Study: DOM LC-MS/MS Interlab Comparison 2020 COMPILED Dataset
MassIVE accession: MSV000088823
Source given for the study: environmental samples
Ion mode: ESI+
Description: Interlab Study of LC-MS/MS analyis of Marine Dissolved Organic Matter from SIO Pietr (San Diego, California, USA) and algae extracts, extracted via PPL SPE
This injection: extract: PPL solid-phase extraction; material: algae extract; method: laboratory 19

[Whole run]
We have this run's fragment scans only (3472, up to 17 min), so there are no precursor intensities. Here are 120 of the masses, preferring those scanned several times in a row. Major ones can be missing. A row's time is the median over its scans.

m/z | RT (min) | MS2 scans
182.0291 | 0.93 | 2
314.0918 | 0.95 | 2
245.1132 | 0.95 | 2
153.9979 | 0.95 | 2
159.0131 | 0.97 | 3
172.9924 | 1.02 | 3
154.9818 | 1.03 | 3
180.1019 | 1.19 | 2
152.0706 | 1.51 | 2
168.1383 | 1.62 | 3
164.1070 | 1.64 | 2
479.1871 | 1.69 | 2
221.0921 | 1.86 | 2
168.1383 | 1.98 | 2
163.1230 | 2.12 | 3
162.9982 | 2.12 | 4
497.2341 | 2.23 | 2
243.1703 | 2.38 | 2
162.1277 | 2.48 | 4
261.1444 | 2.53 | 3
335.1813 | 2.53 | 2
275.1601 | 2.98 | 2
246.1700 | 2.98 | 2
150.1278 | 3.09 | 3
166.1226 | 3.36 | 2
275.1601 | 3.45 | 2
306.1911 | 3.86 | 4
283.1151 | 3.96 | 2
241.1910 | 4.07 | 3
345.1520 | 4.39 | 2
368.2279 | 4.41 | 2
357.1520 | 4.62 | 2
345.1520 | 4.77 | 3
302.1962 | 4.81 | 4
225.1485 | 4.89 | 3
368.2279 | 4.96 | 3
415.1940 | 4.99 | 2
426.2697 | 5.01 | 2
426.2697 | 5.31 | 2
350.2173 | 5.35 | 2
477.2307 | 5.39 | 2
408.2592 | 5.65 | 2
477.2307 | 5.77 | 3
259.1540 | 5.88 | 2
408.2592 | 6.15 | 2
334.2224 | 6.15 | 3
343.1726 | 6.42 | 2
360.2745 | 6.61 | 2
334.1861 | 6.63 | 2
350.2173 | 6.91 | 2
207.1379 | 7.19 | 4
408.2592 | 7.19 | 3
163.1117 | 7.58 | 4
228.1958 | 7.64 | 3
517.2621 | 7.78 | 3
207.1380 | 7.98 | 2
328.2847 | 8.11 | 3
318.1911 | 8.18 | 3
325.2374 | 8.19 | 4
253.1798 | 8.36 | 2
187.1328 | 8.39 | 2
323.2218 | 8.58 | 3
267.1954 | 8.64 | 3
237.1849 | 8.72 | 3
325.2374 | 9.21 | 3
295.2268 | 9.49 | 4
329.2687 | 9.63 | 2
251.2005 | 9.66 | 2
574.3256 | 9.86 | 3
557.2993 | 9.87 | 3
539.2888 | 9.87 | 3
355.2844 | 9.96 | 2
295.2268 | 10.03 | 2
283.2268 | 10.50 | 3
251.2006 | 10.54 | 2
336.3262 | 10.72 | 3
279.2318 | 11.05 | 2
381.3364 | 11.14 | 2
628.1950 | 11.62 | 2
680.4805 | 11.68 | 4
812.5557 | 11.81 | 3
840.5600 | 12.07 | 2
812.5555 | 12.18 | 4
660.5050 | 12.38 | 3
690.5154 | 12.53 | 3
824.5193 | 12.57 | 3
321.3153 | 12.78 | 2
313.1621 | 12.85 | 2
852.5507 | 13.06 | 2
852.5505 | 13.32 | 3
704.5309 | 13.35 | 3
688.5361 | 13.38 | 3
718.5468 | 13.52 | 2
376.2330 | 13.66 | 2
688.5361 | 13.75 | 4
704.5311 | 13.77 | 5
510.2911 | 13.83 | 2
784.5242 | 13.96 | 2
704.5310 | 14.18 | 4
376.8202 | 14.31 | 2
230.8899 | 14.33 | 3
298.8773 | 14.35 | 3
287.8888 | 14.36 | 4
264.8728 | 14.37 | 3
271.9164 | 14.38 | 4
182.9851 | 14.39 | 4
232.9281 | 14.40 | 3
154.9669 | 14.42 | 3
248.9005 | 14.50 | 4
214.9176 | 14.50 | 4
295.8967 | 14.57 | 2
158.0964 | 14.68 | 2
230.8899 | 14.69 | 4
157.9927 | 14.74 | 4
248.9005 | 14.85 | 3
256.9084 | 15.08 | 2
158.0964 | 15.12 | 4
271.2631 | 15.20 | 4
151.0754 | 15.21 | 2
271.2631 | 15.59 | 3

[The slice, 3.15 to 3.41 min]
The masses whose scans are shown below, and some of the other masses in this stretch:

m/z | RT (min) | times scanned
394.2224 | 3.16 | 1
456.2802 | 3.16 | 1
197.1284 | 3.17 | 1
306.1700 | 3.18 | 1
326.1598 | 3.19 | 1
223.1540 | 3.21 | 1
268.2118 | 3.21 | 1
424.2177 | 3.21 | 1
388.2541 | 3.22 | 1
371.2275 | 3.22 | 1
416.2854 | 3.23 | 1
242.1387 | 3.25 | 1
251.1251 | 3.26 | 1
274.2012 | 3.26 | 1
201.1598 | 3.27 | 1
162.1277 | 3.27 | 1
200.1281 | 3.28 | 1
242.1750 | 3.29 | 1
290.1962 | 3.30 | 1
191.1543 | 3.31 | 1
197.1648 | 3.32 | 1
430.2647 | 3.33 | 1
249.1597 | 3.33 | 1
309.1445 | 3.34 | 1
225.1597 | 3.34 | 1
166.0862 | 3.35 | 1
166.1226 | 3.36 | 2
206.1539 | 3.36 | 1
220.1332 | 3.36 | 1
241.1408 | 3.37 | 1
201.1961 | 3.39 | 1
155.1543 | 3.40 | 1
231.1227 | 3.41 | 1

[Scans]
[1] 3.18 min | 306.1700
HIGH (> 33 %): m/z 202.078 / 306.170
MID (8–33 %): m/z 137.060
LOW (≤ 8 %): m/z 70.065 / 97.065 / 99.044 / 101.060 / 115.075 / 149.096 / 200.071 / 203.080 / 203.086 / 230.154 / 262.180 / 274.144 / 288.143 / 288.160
Likely formula C17H23NO4 ([M+H]+, ion C17H24NO4+).
Possible structures for C17H23NO4 [M+H]+ (probability):
- COC1CC=C2CCN3CCCC4(O)COC(=O)C=C4C23C1: 0.07
- stemoninoamide, CCC1C2C(CCCN3C(=O)CCC23)OC12C=C(C)C(=O)O2: 0.05
- CC1=CC(C2CCC3C4C(CCCN23)OC(=O)C4C)OC1=O: 0.03
- something else: 0.85
Assigned peaks:
- 70.065 C4H8N+
- 97.065 C6H9O+
- 99.044 C5H7O2+
- 101.060 C5H9O2+
- 115.075 C6H11O2+
- 137.060 C8H9O2+
- 149.096 C10H13O+
- 203.086 C16H11+
- 230.154 C15H20NO+ (loss of C2H4O3)
- 262.180 C16H24NO2+ (loss of CO2)
- 274.144 C16H20NO3+ (loss of CH4O)
- 288.160 C17H22NO3+ (loss of H2O)
- 306.170 C17H24NO4+ (precursor)

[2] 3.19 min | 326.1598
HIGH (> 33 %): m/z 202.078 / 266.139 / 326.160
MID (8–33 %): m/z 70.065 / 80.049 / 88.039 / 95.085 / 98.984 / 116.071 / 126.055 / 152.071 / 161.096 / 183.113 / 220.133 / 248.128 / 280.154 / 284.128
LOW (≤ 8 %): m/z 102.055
Likely formula C16H23NO6 ([M+H]+, ion C16H24NO6+). Likely class: Carboxylic acids and derivatives.
Assigned peaks:
- 70.065 C4H8N+
- 80.049 C5H6N+
- 88.039 C3H6NO2+
- 95.085 C7H11+
- 102.055 C4H8NO2+
- 116.071 C5H10NO2+
- 126.055 C6H8NO2+
- 152.071 C8H10NO2+
- 161.096 C11H13O+
- 220.133 C13H18NO2+
- 248.128 C14H18NO3+ (loss of C2H6O3)
- 266.139 C14H20NO4+ (loss of C2H4O2)
- 280.154 C15H22NO4+ (loss of CH2O2)
- 326.160 C16H24NO6+ (precursor)

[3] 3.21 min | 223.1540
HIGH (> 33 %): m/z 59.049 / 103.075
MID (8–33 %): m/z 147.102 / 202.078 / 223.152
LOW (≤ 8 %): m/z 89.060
The ion is C10H23O5+. Likely class: Organooxygen compounds.
Assigned peaks:
- 59.049 C3H7O+
- 89.060 C4H9O2+
- 103.075 C5H11O2+
- 147.102 C7H15O3+ (loss of C3H8O2)
- 223.152 C10H23O5+ (precursor)

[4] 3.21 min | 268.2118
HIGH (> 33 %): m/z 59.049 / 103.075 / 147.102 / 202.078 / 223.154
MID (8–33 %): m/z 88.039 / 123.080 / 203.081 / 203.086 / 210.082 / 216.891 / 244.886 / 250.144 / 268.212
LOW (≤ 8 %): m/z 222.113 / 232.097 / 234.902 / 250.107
Tentative composition C12H30NO5+. This scan alone may not settle the call.

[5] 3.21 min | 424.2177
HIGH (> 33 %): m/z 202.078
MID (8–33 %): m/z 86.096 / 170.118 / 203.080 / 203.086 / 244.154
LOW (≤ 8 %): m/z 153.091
Likely formula C18H33NO10 ([M+H]+, ion C18H34NO10+). Likely class: Fatty Acyls. This scan alone may not settle the call.
Assigned peaks:
- 86.096 C5H12N+
- 153.091 C9H13O2+
- 170.118 C9H16NO2+
- 203.086 C16H11+
- 244.154 C12H22NO4+

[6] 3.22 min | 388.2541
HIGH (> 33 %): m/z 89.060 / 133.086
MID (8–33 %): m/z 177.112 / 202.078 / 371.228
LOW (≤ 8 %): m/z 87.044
C16H34O9, seen as [M+NH4]+; assigned to Octaethylene glycol, OCCOCCOCCOCCOCCOCCOCCOCCO. Likely class: Organooxygen compounds.
Possible structures for C16H34O9 [M+NH4]+ (probability):
- Octaethylene glycol, OCCOCCOCCOCCOCCOCCOCCOCCO: 0.90
- something else: 0.10
Assigned peaks:
- 87.044 C4H7O2+
- 89.060 C4H9O2+ (*CCOCCO)
- 133.086 C6H13O3+ (*CCOCCOCCO)
- 177.112 C8H17O4+ (*CCOCCOCCOCCO)
- 371.228 C16H35O9+ (loss of NH3)

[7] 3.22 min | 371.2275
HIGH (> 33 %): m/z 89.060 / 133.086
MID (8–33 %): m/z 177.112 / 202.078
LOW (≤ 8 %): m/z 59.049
Comes out with scan 6, and together they fit one molecule, C16H34O9, as [M+NH4]+ there and [M+H]+ here. C16H34O9, seen as [M+H]+; assigned to Octaethylene glycol, OCCOCCOCCOCCOCCOCCOCCOCCO. Likely class: Organooxygen compounds.
Possible structures for C16H34O9 [M+H]+ (probability):
- Octaethylene glycol, OCCOCCOCCOCCOCCOCCOCCOCCO: 0.90
- something else: 0.10
Assigned peaks:
- 59.049 C3H7O+
- 89.060 C4H9O2+ (*CCOCCO)
- 133.086 C6H13O3+ (*CCOCCOCCO)
- 177.112 C8H17O4+ (*CCOCCOCCOCCO)

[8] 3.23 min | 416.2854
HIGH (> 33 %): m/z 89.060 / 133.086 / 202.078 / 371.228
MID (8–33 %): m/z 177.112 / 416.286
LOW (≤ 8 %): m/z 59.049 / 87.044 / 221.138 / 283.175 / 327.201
Likely formula C18H38O9 ([M+NH4]+, ion C18H42NO9+). Likely class: Organooxygen compounds.
Possible structures for C18H38O9 [M+NH4]+ (probability):
- 3,6,9,12,15,18,21,24-octaoxahexacosan-1-ol, CCOCCOCCOCCOCCOCCOCCOCCOCCO: 0.41
- something else: 0.59
Assigned peaks:
- 59.049 C3H7O+
- 87.044 C4H7O2+
- 89.060 C4H9O2+
- 133.086 C6H13O3+
- 177.112 C8H17O4+
- 221.138 C10H21O5+
- 283.175 C12H27O7+
- 327.201 C14H31O8+ (loss of C4H11NO)
- 371.228 C16H35O9+ (loss of C2H7N)
- 416.286 C18H42NO9+ (precursor)

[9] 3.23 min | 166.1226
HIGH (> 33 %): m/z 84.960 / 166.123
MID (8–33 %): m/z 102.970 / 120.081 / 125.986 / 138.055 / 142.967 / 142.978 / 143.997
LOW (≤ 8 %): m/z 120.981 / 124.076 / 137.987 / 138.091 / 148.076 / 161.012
Tentative composition C10H16NO+. Much of the strong signal is not assigned to this ion.

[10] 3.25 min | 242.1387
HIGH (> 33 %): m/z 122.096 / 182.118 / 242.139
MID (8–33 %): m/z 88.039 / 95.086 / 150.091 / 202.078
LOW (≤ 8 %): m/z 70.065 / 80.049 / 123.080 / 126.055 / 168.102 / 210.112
Tentatively C=C(C)C1CNC(C(=O)OC)C1CC(=O)OC (C12H19NO4, [M+H]+). Likely class: Carboxylic acids and derivatives.
Possible structures for C12H19NO4 [M+H]+ (probability):
- C=C(C)C1CNC(C(=O)OC)C1CC(=O)OC: 0.51
- something else: 0.49
Assigned peaks:
- 70.065 C4H8N+
- 80.049 C5H6N+
- 88.039 C3H6NO2+
- 95.086 C7H11+
- 122.096 C8H12N+
- 126.055 C6H8NO2+
- 150.091 C9H12NO+ (loss of C3H8O3)
- 168.102 C9H14NO2+ (loss of C3H6O2)
- 182.118 C10H16NO2+ (loss of C2H4O2)
- 210.112 C11H16NO3+ (loss of CH4O)
- 242.139 C12H20NO4+ (precursor)

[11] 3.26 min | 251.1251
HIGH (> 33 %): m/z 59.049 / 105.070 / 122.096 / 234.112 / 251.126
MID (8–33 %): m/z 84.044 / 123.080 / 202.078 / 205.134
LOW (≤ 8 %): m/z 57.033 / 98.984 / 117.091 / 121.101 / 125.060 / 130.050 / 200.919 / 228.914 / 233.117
Tentative composition C12H20NaO4+. Another ion of the same compound would help confirm this.

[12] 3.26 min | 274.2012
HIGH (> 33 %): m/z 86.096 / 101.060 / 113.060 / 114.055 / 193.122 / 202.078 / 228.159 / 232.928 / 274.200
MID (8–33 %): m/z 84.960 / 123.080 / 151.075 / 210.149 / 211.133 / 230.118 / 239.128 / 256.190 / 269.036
Likely formula C14H27NO4 ([M+H]+, ion C14H28NO4+).
Assigned peaks:
- 86.096 C5H12N+
- 101.060 C5H9O2+
- 113.060 C6H9O2+
- 114.055 C5H8NO2+
- 193.122 C12H17O2+
- 210.149 C12H20NO2+
- 211.133 C12H19O3+
- 228.159 C12H22NO3+ (loss of C2H6O)
- 256.190 C14H26NO3+ (loss of H2O)
- 274.200 C14H28NO4+ (precursor)

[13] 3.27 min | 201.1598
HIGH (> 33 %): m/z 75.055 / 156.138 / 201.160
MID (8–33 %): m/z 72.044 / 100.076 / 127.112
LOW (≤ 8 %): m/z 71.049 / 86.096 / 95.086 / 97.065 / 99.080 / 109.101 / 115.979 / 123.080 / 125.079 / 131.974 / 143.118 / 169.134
The ion is C10H21N2O2+.
Assigned peaks:
- 71.049 C4H7O+
- 72.044 C3H6NO+
- 75.055 C2H7N2O+
- 86.096 C5H12N+
- 95.086 C7H11+
- 97.065 C6H9O+
- 99.080 C6H11O+
- 100.076 C5H10NO+
- 109.101 C8H13+ (loss of C2H8N2O2)
- 127.112 C8H15O+ (loss of C2H6N2O)
- 143.118 C7H15N2O+ (loss of C3H6O)
- 156.138 C9H18NO+ (loss of CH3NO)
- 169.134 C9H17N2O+ (loss of CH4O)
- 201.160 C10H21N2O2+ (precursor)

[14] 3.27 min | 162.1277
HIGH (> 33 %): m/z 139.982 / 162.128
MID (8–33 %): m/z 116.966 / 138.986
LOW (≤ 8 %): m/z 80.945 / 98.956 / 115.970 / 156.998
Likely inorganic or metal-containing ion.

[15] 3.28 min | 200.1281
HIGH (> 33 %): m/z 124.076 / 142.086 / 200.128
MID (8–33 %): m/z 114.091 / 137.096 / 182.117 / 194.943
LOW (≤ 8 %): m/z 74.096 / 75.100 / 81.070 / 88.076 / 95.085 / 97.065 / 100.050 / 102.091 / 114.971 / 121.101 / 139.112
The ion is C10H18NO3+.
Assigned peaks:
- 74.096 C4H12N+
- 81.070 C6H9+
- 88.076 C4H10NO+
- 95.085 C7H11+
- 97.065 C6H9O+
- 102.091 C5H12NO+ (loss of C5H6O2)
- 114.091 C6H12NO+ (loss of C4H6O2)
- 124.076 C7H10NO+ (loss of C3H8O2)
- 139.112 C9H15O+ (loss of CH3NO2)
- 142.086 C7H12NO2+ (loss of C3H6O)
- 182.117 C10H16NO2+ (loss of H2O)
- 200.128 C10H18NO3+ (precursor)

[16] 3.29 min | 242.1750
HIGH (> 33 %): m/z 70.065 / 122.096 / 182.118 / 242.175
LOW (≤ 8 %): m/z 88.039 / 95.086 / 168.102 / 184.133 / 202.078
Likely formula C13H23NO3 ([M+H]+, ion C13H24NO3+).
Assigned peaks:
- 70.065 C4H8N+
- 88.039 C3H6NO2+
- 95.086 C7H11+
- 122.096 C8H12N+
- 168.102 C9H14NO2+ (loss of C4H10O)
- 182.118 C10H16NO2+ (loss of C3H8O)
- 184.133 C10H18NO2+ (loss of C3H6O)
- 242.175 C13H24NO3+ (precursor)

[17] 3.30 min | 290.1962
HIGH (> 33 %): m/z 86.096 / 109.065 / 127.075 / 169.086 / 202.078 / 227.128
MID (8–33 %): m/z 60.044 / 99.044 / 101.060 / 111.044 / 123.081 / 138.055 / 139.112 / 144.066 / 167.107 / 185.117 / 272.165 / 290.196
Tentative composition C14H28NO5+. Another ion of the same compound would help confirm this.
Assigned peaks:
- 60.044 C2H6NO+
- 86.096 C5H12N+
- 99.044 C5H7O2+
- 101.060 C5H9O2+
- 109.065 C7H9O+
- 111.044 C6H7O2+
- 127.075 C7H11O2+
- 138.055 C7H8NO2+
- 139.112 C9H15O+
- 144.066 C6H10NO3+
- 185.117 C10H17O3+
- 227.128 C12H19O4+
- 290.196 C14H28NO5+ (precursor)

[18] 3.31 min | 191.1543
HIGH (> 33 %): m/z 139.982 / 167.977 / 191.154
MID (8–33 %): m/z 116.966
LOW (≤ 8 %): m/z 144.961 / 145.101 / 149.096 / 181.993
Tentative composition C12H19N2+. Another ion of the same compound would help confirm this. Much of the strong signal is not assigned to this ion.

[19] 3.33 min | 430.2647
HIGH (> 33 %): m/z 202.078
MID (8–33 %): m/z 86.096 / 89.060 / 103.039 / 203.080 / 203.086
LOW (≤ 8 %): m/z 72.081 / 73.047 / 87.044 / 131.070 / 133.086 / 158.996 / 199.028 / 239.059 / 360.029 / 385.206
Low-mass fragments fit 133.086 C6H13O3+, 103.039 C4H7O3+, 89.060 C4H9O2+, 87.044 C4H7O2+, 86.096 C5H12N+.

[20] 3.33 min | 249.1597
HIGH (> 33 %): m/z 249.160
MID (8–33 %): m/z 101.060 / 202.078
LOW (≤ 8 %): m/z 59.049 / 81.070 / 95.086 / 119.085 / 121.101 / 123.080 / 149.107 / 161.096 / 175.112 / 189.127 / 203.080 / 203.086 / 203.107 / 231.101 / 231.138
Tentative composition C14H21N2O2+.
Assigned peaks:
- 59.049 C3H7O+
- 81.070 C6H9+
- 95.086 C7H11+
- 101.060 C5H9O2+
- 119.085 C9H11+
- 149.107 C9H13N2+
- 161.096 C11H13O+ (loss of C3H8N2O)
- 175.112 C12H15O+ (loss of C2H6N2O)
- 189.127 C13H17O+ (loss of CH4N2O)
- 203.107 C13H15O2+ (loss of CH6N2)
- 249.160 C14H21N2O2+ (precursor)

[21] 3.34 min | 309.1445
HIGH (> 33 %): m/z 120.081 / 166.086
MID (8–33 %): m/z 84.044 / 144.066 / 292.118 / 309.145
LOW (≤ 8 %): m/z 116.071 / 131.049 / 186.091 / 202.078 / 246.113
Likely formula C15H20N2O5 ([M+H]+, ion C15H21N2O5+). Likely class: Carboxylic acids and derivatives.
Possible structures for C15H20N2O5 [M+H]+ (probability):
- COC(=O)C(N)CCC(=O)NC(Cc1ccccc1)C(=O)O (in silico): 0.16
- something else: 0.84
Assigned peaks:
- 84.044 C4H6NO+
- 116.071 C5H10NO2+
- 120.081 C8H10N+
- 131.049 C9H7O+
- 144.066 C6H10NO3+
- 166.086 C9H12NO2+
- 186.091 C12H12NO+
- 246.113 C14H16NO3+ (loss of CH5NO2)
- 292.118 C15H18NO5+ (loss of NH3)
- 309.145 C15H21N2O5+ (precursor)

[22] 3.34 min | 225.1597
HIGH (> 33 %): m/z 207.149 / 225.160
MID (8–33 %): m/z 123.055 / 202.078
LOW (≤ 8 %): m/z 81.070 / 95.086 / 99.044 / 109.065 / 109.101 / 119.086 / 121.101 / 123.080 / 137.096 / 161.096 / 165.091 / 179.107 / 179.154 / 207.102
Likely formula C12H20N2O2 ([M+H]+, ion C12H21N2O2+).
Assigned peaks:
- 81.070 C6H9+
- 95.086 C7H11+
- 99.044 C5H7O2+
- 109.065 C7H9O+
- 109.101 C8H13+
- 119.086 C9H11+
- 123.055 C6H7N2O+
- 161.096 C11H13O+
- 165.091 C10H13O2+ (loss of C2H8N2)
- 179.107 C11H15O2+ (loss of CH6N2)
- 179.154 C11H19N2+ (loss of CH2O2)
- 207.149 C12H19N2O+ (loss of H2O)
- 225.160 C12H21N2O2+ (precursor)

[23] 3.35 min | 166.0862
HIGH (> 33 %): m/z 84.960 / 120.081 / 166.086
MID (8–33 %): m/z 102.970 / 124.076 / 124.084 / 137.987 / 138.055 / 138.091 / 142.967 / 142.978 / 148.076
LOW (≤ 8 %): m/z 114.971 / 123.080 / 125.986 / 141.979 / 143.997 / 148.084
Likely formula C9H11NO2 ([M+H]+, ion C9H12NO2+).

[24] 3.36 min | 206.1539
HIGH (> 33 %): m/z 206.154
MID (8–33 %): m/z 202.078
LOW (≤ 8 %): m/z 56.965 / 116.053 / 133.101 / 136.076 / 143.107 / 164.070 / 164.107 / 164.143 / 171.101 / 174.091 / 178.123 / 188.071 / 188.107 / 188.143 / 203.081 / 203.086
Tentative composition C13H20NO+. Another ion of the same compound would help confirm this.

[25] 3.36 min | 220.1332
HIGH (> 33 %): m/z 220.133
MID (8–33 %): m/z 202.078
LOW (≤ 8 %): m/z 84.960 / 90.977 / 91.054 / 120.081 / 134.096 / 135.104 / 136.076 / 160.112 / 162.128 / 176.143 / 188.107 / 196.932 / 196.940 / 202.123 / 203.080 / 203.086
Likely formula C13H17NO2 ([M+H]+, ion C13H18NO2+).

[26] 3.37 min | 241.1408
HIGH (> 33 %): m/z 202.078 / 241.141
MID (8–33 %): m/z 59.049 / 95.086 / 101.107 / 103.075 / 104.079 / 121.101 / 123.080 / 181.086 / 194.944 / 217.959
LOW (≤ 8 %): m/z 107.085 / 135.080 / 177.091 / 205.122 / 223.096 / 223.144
Low-mass fragments fit 103.075 C5H11O2+, 101.107 C5H13N2+, 59.049 C3H7O+.

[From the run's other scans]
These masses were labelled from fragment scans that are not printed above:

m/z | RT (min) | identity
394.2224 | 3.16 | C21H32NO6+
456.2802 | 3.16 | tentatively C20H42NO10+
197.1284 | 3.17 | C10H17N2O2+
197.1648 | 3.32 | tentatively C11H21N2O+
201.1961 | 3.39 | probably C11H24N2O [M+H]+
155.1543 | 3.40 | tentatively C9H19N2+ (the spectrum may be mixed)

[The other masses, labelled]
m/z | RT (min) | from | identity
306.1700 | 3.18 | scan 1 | probably C17H23NO4 [M+H]+
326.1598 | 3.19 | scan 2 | probably C16H23NO6 [M+H]+
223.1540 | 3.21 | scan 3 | C10H23O5+
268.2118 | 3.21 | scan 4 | tentatively C12H30NO5+
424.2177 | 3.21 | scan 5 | probably C18H33NO10 [M+H]+
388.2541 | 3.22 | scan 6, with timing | probably [M+NH4]+ of the molecule that gives 371.2275 (Octaethylene glycol), usually a lab contaminant
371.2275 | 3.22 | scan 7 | Octaethylene glycol, C16H34O9 [M+H]+, usually a lab contaminant
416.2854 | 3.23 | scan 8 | probably C18H38O9 [M+NH4]+, in a PEG-type series, so probably a contaminant
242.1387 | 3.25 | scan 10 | tentatively C=C(C)C1CNC(C(=O)OC)C1CC(=O)OC, C12H19NO4 [M+H]+
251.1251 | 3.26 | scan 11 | tentatively C12H20NaO4+
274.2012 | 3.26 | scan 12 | probably C14H27NO4 [M+H]+
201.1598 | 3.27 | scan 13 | C10H21N2O2+
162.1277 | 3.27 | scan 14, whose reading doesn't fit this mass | not assigned
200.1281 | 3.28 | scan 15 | C10H18NO3+
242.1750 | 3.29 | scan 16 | probably C13H23NO3 [M+H]+
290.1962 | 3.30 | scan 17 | tentatively C14H28NO5+
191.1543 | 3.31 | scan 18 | tentatively C12H19N2+ (the spectrum may be mixed)
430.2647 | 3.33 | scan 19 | not assigned
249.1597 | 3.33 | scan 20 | tentatively C14H21N2O2+
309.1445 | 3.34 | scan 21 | probably C15H20N2O5 [M+H]+
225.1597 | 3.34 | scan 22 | probably C12H20N2O2 [M+H]+
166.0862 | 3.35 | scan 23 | probably C9H11NO2 [M+H]+
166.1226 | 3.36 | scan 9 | tentatively C10H16NO+ (the spectrum may be mixed)
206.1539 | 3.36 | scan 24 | tentatively C13H20NO+
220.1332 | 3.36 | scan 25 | probably C13H17NO2 [M+H]+
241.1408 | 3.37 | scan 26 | not assigned
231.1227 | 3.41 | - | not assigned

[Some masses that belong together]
- At 3.22 min, 2 masses probably come from one molecule, Octaethylene glycol (C16H34O9), usually a lab contaminant: 371.2275 [M+H]+ and 388.2541 [M+NH4]+.